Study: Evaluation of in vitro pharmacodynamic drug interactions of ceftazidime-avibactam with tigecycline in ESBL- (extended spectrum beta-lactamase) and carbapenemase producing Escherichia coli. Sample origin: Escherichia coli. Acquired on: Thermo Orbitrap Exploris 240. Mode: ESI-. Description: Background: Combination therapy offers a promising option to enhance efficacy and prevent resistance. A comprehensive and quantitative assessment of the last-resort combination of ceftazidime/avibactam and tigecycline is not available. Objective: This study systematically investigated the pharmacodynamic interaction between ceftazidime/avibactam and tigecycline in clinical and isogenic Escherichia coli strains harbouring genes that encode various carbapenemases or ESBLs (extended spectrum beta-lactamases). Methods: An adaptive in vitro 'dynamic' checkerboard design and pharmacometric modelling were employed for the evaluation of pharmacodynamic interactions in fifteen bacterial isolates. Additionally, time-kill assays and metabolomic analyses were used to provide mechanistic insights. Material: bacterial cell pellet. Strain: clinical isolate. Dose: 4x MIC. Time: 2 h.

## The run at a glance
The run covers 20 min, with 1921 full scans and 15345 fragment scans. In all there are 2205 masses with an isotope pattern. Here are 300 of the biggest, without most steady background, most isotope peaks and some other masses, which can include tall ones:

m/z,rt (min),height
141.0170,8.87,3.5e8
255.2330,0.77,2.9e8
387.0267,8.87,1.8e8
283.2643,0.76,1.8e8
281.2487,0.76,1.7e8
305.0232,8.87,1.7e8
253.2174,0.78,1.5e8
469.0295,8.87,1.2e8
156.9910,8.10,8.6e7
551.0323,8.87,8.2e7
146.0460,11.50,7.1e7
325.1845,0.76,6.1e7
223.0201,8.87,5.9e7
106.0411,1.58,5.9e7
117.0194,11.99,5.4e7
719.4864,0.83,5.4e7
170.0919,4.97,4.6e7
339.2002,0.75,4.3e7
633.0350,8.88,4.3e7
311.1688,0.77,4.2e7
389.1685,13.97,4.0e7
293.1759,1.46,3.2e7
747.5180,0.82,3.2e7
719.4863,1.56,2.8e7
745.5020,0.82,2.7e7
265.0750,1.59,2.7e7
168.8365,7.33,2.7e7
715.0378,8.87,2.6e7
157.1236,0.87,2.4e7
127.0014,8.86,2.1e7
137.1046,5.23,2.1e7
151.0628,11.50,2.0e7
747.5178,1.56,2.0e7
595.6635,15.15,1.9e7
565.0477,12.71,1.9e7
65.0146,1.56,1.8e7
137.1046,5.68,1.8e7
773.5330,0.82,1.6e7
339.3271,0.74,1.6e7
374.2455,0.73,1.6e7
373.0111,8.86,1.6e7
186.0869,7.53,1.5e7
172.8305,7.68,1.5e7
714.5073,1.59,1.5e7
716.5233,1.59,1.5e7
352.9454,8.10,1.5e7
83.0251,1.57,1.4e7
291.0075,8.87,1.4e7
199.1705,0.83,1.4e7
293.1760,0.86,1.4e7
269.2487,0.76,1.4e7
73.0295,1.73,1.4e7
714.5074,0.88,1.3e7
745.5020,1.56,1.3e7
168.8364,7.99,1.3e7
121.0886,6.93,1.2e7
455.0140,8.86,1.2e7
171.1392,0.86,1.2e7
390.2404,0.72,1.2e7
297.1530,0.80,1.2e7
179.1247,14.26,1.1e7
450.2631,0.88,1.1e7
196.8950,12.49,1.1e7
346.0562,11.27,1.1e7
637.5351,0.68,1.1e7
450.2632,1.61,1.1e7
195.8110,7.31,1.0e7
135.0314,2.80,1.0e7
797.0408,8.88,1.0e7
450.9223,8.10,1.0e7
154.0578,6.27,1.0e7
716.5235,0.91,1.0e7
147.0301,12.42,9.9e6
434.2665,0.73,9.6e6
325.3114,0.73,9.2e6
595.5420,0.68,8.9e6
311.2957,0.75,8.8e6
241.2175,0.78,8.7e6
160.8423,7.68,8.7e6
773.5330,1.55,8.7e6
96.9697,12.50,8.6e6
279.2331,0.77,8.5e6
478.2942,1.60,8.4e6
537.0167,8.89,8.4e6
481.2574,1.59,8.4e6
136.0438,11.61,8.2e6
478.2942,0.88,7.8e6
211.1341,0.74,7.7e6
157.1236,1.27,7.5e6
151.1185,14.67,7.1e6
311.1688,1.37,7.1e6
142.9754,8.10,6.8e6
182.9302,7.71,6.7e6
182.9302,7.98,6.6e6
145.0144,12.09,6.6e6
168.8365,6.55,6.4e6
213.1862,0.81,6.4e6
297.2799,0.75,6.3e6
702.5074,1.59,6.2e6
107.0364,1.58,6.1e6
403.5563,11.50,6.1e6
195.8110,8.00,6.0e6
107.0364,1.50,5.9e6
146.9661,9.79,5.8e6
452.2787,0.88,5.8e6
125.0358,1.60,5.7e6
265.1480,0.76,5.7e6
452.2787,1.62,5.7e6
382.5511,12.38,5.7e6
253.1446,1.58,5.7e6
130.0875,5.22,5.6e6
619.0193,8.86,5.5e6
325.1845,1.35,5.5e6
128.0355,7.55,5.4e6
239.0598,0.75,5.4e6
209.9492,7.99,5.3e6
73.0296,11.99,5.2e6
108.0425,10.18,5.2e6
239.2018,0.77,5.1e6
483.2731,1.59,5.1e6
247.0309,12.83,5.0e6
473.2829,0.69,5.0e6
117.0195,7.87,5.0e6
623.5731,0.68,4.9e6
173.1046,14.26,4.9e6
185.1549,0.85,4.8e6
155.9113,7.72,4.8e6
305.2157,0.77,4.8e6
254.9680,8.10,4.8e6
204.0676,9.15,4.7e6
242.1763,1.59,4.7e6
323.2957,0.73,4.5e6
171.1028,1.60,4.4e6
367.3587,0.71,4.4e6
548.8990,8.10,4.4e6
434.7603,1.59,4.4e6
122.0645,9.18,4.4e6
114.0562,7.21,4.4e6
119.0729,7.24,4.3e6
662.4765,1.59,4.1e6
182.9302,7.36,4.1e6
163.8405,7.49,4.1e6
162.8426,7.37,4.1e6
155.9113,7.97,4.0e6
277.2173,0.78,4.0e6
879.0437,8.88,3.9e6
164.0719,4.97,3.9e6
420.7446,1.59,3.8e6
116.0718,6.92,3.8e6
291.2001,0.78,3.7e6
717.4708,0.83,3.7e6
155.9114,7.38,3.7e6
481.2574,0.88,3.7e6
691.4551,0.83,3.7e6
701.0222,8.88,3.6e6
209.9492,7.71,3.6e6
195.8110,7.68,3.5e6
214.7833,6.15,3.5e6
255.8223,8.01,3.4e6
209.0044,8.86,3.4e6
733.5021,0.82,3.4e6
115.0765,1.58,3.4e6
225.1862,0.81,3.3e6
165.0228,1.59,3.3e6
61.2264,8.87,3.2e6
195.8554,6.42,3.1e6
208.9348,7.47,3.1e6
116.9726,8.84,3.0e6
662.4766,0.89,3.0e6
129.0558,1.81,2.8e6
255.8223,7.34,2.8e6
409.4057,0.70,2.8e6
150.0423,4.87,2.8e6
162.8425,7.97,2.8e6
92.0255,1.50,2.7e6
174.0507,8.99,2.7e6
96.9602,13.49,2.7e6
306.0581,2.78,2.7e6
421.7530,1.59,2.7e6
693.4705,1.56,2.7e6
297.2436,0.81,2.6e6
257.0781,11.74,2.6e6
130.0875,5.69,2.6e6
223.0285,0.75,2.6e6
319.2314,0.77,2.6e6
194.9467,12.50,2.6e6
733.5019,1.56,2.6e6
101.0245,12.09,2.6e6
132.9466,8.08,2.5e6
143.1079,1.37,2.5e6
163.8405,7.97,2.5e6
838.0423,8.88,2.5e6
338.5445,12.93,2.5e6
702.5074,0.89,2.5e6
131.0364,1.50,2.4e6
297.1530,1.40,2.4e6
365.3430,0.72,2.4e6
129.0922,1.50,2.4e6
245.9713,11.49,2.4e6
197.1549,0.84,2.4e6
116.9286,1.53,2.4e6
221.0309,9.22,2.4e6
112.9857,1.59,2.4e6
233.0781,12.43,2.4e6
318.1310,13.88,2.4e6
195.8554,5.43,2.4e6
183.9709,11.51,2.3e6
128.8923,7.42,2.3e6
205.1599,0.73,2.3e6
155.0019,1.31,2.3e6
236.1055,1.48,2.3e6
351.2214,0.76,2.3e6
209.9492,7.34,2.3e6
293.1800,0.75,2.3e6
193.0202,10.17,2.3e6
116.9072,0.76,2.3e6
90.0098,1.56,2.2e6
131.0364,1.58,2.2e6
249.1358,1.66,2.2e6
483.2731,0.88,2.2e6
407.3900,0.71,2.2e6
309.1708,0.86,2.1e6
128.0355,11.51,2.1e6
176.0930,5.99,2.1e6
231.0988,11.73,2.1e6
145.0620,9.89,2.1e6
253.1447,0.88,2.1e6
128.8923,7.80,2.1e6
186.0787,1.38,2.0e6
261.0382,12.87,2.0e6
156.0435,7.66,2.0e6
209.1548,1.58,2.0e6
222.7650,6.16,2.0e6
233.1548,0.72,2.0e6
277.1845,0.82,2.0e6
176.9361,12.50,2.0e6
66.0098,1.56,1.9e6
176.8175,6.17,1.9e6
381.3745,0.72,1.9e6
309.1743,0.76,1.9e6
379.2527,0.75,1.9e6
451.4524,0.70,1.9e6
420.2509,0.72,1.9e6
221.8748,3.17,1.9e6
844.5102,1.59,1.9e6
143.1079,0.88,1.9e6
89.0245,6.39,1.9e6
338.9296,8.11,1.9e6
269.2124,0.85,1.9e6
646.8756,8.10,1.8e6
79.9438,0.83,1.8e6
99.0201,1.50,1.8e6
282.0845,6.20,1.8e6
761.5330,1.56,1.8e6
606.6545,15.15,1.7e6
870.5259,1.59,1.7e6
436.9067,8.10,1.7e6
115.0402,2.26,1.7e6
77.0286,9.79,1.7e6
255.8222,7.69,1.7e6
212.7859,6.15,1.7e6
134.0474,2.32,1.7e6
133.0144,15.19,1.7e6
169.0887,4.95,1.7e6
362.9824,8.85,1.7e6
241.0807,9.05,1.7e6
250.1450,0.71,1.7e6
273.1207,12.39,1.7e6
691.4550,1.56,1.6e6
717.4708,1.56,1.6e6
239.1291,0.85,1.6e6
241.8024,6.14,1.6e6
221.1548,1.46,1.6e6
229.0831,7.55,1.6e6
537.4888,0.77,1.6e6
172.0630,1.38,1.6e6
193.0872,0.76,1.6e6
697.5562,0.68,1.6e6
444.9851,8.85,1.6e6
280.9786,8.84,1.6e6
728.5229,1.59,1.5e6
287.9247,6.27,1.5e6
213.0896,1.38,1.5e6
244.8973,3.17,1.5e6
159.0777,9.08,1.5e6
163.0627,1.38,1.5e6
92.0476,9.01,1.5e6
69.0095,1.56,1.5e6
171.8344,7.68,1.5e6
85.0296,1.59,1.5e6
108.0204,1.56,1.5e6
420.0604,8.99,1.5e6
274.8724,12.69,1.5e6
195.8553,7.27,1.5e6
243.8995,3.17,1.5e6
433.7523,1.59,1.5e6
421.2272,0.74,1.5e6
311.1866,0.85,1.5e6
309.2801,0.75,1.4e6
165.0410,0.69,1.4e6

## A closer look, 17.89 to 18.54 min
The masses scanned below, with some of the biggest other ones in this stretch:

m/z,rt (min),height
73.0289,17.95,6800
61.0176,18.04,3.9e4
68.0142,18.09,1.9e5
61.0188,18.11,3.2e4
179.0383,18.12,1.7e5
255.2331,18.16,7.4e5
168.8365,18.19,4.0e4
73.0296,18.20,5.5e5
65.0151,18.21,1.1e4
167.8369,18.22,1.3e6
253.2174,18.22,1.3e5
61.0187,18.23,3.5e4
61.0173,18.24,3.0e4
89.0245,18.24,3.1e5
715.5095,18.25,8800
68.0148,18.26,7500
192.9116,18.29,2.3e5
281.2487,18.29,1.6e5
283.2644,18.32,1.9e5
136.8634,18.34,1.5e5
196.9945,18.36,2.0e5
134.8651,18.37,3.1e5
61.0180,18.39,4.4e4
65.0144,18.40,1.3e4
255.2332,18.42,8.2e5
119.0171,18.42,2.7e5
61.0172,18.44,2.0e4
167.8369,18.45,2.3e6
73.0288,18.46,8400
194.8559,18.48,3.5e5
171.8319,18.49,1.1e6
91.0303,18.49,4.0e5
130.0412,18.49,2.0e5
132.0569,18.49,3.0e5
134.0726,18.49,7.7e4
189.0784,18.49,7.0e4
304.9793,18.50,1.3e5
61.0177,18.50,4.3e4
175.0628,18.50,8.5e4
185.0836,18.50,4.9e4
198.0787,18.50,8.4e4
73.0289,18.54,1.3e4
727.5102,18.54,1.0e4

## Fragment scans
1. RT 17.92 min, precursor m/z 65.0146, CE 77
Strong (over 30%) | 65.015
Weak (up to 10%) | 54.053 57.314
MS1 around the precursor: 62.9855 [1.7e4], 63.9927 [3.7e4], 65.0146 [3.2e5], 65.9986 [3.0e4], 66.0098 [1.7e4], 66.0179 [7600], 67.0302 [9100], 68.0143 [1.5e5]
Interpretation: Ion formula C3HN2-; adduct and structure open. This scan alone may not settle the call.

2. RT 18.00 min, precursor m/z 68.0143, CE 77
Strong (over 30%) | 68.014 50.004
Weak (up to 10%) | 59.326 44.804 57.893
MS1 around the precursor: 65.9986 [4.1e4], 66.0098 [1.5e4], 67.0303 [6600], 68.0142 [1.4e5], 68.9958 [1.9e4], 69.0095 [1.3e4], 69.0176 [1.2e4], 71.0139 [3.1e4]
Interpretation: C3H2NO-; most likely C3H3NO as [M-H]-. No structure assigned.
Peak assignments:
68.014: precursor
50.004: C3N- (H2O lost)

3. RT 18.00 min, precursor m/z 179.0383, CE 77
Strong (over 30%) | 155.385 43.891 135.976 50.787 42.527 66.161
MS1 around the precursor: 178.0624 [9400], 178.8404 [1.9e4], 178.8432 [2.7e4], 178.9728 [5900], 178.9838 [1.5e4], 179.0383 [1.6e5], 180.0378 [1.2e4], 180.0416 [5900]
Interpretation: Ion formula probably C6H11O4S-. This scan alone may not settle the call. Much of the strong signal is not assigned to this ion.

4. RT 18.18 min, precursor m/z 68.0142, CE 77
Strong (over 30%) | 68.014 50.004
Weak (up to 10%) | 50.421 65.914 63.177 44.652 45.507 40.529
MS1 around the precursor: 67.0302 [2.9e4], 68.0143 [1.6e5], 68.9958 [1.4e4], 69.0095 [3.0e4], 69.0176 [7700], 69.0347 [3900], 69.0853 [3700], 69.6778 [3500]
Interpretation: C3H2NO-; most likely C3H3NO as [M-H]-. No structure assigned.
Peak assignments:
68.014: precursor
50.004: C3N- (H2O lost)

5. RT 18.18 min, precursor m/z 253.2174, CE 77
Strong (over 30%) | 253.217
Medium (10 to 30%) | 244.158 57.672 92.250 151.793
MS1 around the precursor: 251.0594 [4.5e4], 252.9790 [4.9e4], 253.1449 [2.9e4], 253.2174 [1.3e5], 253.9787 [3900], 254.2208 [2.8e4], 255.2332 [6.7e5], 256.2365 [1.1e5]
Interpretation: Ion formula C16H29O2-; adduct and structure open. This scan alone may not settle the call.

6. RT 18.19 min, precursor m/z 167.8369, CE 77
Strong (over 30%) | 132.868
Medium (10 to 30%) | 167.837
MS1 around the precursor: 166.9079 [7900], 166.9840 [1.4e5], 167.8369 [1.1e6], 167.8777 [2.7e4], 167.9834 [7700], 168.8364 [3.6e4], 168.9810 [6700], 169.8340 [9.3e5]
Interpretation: Likely inorganic or metal-containing ion. This scan alone may not settle the call.

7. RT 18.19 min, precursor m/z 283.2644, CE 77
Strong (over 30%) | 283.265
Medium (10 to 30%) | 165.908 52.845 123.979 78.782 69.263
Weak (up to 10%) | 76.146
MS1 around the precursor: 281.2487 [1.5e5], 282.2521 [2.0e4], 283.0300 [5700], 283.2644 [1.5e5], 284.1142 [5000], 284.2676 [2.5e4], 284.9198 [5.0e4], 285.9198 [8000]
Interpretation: Ion formula C18H35O2-; adduct and structure open. This scan alone may not settle the call.

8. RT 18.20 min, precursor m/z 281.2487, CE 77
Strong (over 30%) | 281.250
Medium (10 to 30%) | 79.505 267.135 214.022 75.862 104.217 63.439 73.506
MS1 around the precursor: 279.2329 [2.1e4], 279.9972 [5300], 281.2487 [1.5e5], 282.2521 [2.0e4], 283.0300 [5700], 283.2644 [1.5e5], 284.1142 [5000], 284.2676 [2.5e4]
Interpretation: Ion formula C18H33O2-; adduct and structure open. This scan alone may not settle the call. Much of the strong signal is not assigned to this ion.

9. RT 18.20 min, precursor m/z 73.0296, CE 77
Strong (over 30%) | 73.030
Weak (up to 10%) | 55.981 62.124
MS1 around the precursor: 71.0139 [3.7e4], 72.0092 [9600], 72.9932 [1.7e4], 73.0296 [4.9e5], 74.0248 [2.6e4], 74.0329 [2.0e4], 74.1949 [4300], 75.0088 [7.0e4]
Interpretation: Ion formula C3H5O2-; adduct and structure open. This scan alone may not settle the call.

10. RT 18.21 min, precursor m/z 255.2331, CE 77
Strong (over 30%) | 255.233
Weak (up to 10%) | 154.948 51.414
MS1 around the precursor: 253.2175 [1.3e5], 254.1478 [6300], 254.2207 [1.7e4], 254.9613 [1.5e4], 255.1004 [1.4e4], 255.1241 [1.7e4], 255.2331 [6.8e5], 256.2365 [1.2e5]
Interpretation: Ion formula C16H31O2-; adduct and structure open. This scan alone may not settle the call.

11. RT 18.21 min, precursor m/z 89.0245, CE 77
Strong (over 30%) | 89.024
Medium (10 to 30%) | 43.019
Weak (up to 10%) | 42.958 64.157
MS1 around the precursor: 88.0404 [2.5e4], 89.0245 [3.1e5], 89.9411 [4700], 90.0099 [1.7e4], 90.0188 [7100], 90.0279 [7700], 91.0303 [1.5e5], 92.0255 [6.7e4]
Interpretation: Ion formula C3H5O3-; adduct and structure open. This scan alone may not settle the call.
Peak assignments:
89.024: precursor
43.019: C2H3O- (CH2O2 lost)

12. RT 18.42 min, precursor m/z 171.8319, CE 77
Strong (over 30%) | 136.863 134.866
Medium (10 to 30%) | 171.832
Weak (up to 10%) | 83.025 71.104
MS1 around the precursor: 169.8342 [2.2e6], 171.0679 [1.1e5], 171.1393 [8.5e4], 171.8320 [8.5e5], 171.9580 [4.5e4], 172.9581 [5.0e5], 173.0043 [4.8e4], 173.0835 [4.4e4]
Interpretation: Likely inorganic or metal-containing ion. This scan alone may not settle the call.

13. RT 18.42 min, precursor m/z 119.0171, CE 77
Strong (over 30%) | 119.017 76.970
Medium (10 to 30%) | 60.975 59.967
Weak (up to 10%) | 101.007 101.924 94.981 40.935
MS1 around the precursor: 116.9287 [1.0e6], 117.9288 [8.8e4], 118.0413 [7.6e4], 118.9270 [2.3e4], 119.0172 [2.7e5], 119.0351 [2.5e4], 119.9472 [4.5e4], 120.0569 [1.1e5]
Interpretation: Ion formula probably C4H7O2S-. Class: Sulfonyls.
Peak assignments:
119.017: precursor
101.007: C4H5OS- (H2O lost)
76.970: CHO2S- (C3H6 lost)
60.975: CHOS- (C3H6O lost)

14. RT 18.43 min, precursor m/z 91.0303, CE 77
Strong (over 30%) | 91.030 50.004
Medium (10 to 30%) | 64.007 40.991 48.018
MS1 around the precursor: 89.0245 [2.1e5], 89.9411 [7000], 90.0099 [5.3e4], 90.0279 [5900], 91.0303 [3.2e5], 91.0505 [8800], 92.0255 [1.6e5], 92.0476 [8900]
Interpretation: C5H3N2-; most likely C5H4N2 as [M-H]-. No structure assigned.
Structure candidates for C5H4N2 [M-H]-, most likely first:
0.14 Pyrrole-2-carbonitrile, N#Cc1ccc[nH]1
0.04 1H-pyrrole-3-carbonitrile, N#Cc1cc[nH]c1
0.82 not listed
Peak assignments:
91.030: precursor
64.007: C3N2-•
50.004: C3N- (C2H3N lost)

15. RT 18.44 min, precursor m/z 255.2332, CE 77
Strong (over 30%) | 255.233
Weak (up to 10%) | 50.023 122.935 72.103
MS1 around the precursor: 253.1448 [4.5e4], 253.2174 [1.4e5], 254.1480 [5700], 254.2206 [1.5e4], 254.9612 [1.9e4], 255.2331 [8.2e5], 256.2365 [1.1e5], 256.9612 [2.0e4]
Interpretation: Ion formula C16H31O2-; adduct and structure open.

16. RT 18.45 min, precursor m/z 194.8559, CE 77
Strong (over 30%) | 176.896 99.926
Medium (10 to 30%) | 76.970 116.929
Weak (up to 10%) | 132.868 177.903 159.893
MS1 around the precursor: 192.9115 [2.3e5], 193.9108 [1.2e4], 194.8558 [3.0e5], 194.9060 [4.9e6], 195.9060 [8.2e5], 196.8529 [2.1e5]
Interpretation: Likely inorganic or metal-containing ion. The spectrum may be mixed.

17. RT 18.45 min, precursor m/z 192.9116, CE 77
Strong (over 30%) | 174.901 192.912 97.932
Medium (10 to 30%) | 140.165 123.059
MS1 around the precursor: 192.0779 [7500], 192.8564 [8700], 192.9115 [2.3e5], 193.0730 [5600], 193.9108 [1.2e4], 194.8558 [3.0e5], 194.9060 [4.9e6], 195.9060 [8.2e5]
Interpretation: Likely inorganic or metal-containing ion.

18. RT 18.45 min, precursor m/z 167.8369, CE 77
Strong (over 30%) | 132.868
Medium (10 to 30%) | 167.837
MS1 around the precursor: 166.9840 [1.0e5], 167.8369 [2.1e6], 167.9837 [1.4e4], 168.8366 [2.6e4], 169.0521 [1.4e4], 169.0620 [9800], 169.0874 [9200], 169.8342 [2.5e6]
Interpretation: Likely inorganic or metal-containing ion.

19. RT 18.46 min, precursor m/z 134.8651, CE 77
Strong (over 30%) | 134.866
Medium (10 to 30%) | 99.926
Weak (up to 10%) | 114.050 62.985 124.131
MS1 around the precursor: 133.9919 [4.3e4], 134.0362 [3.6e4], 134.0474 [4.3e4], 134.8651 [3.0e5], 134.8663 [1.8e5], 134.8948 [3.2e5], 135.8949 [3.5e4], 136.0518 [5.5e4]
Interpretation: Likely inorganic or metal-containing ion. The spectrum may be mixed.

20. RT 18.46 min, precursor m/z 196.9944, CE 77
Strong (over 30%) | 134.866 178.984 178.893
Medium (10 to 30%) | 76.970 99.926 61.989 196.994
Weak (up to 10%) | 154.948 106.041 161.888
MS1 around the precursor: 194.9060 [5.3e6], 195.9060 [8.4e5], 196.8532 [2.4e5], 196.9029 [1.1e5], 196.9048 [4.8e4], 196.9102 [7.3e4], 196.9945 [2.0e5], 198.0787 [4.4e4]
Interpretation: Likely inorganic or metal-containing ion. The spectrum may be mixed.

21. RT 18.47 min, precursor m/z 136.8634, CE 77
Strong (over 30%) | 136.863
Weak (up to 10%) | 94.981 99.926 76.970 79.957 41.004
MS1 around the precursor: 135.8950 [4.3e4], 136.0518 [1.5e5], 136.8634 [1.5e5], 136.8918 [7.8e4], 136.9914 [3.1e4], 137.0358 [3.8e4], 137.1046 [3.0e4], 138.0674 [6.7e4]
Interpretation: Likely inorganic or metal-containing ion. This scan alone may not settle the call. The spectrum may be mixed.

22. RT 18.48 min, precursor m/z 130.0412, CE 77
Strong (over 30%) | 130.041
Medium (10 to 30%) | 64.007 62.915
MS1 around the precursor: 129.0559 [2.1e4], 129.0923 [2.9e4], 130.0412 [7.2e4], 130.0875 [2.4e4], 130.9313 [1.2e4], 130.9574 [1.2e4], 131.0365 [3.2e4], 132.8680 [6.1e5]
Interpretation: C7H4N3-; most likely C7H5N3 as [M-H]-. No structure assigned. This scan alone may not settle the call.
Peak assignments:
130.041: precursor
64.007: C3N2-•

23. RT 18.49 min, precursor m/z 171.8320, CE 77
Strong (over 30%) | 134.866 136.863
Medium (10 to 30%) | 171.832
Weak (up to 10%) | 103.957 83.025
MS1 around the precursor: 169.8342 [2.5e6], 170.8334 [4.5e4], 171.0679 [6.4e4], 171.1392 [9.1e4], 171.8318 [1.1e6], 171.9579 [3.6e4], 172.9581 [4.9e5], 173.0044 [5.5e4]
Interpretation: Likely inorganic or metal-containing ion. This scan alone may not settle the call.

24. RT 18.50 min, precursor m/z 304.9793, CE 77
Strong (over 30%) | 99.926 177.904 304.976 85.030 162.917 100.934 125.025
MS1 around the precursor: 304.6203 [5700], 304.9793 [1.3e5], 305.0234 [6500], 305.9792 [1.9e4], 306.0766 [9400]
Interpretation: Likely inorganic or metal-containing ion.

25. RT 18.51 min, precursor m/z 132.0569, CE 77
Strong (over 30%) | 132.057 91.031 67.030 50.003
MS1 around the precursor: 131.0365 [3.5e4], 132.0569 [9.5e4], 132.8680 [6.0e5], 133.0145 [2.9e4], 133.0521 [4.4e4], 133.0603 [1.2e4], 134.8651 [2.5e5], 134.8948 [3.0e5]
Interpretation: C7H6N3-; most likely C7H7N3 as [M-H]-. No structure assigned. This scan alone may not settle the call.
Structure candidates for C7H7N3 [M-H]-, most likely first:
0.08 2-(1H-pyrrol-2-yl)-1H-imidazole, c1c[nH]c(-c2ncc[nH]2)c1
0.03 1H-pyrrolo[1,2-a][1,3,5]triazepine, C1=Cn2cccc2NC=N1
0.89 not listed
Peak assignments:
132.057: precursor
91.031: C5H3N2- (C2H3N lost)
67.030: C3H3N2- (C4H3N lost)
50.003: C3N- (C4H6N2 lost)

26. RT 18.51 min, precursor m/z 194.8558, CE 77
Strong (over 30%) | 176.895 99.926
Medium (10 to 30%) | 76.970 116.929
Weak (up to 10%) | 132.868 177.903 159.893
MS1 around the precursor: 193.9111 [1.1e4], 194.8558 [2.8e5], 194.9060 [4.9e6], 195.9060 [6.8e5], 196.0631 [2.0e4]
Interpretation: Likely inorganic or metal-containing ion. The spectrum may be mixed.

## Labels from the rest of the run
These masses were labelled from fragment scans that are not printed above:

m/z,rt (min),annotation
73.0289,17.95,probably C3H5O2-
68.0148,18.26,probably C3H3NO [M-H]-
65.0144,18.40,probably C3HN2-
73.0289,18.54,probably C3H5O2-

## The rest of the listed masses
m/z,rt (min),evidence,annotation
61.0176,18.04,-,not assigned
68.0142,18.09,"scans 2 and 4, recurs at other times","probably C3H3NO [M-H]- (perhaps background, or a peak's tail)"
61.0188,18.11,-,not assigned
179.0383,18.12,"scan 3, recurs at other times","tentatively C6H11O4S- (the spectrum may be mixed) (perhaps background, or a peak's tail)"
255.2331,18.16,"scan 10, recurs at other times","probably C16H31O2- (perhaps background, or a peak's tail)"
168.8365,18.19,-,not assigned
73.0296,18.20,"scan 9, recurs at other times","probably C3H5O2- (perhaps background, or a peak's tail)"
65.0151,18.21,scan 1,probably C3HN2-
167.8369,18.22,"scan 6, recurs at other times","probably an inorganic or metal-containing ion (perhaps background, or a peak's tail)"
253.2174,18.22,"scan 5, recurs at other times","probably C16H29O2- (perhaps background, or a peak's tail)"
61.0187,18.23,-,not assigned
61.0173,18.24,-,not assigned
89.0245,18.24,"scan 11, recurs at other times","probably C3H5O3- (perhaps background, or a peak's tail)"
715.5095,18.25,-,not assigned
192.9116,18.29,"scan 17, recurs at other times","probably an inorganic or metal-containing ion (perhaps background, or a peak's tail)"
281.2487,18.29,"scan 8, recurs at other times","probably C18H33O2- (the spectrum may be mixed) (perhaps background, or a peak's tail)"
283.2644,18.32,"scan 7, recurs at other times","probably C18H35O2- (perhaps background, or a peak's tail)"
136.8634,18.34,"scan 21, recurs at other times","probably an inorganic or metal-containing ion (perhaps background, or a peak's tail)"
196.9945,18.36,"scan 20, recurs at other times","probably an inorganic or metal-containing ion (perhaps background, or a peak's tail)"
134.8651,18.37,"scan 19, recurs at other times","probably an inorganic or metal-containing ion (perhaps background, or a peak's tail)"
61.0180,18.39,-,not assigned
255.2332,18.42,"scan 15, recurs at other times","probably C16H31O2- (perhaps background, or a peak's tail)"
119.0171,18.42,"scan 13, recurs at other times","tentatively C4H7O2S- (perhaps background, or a peak's tail)"
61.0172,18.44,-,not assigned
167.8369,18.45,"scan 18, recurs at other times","probably an inorganic or metal-containing ion (perhaps background, or a peak's tail)"
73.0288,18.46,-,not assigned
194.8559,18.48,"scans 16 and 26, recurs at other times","probably an inorganic or metal-containing ion (perhaps background, or a peak's tail)"
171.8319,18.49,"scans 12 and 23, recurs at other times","probably an inorganic or metal-containing ion (perhaps background, or a peak's tail)"
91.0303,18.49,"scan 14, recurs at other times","probably C5H4N2 [M-H]- (perhaps background, or a peak's tail)"
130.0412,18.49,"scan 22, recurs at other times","probably C7H5N3 [M-H]- (perhaps background, or a peak's tail)"
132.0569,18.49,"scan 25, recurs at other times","probably C7H7N3 [M-H]- (perhaps background, or a peak's tail)"
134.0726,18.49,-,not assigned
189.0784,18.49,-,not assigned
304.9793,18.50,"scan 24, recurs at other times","probably an inorganic or metal-containing ion (perhaps background, or a peak's tail)"
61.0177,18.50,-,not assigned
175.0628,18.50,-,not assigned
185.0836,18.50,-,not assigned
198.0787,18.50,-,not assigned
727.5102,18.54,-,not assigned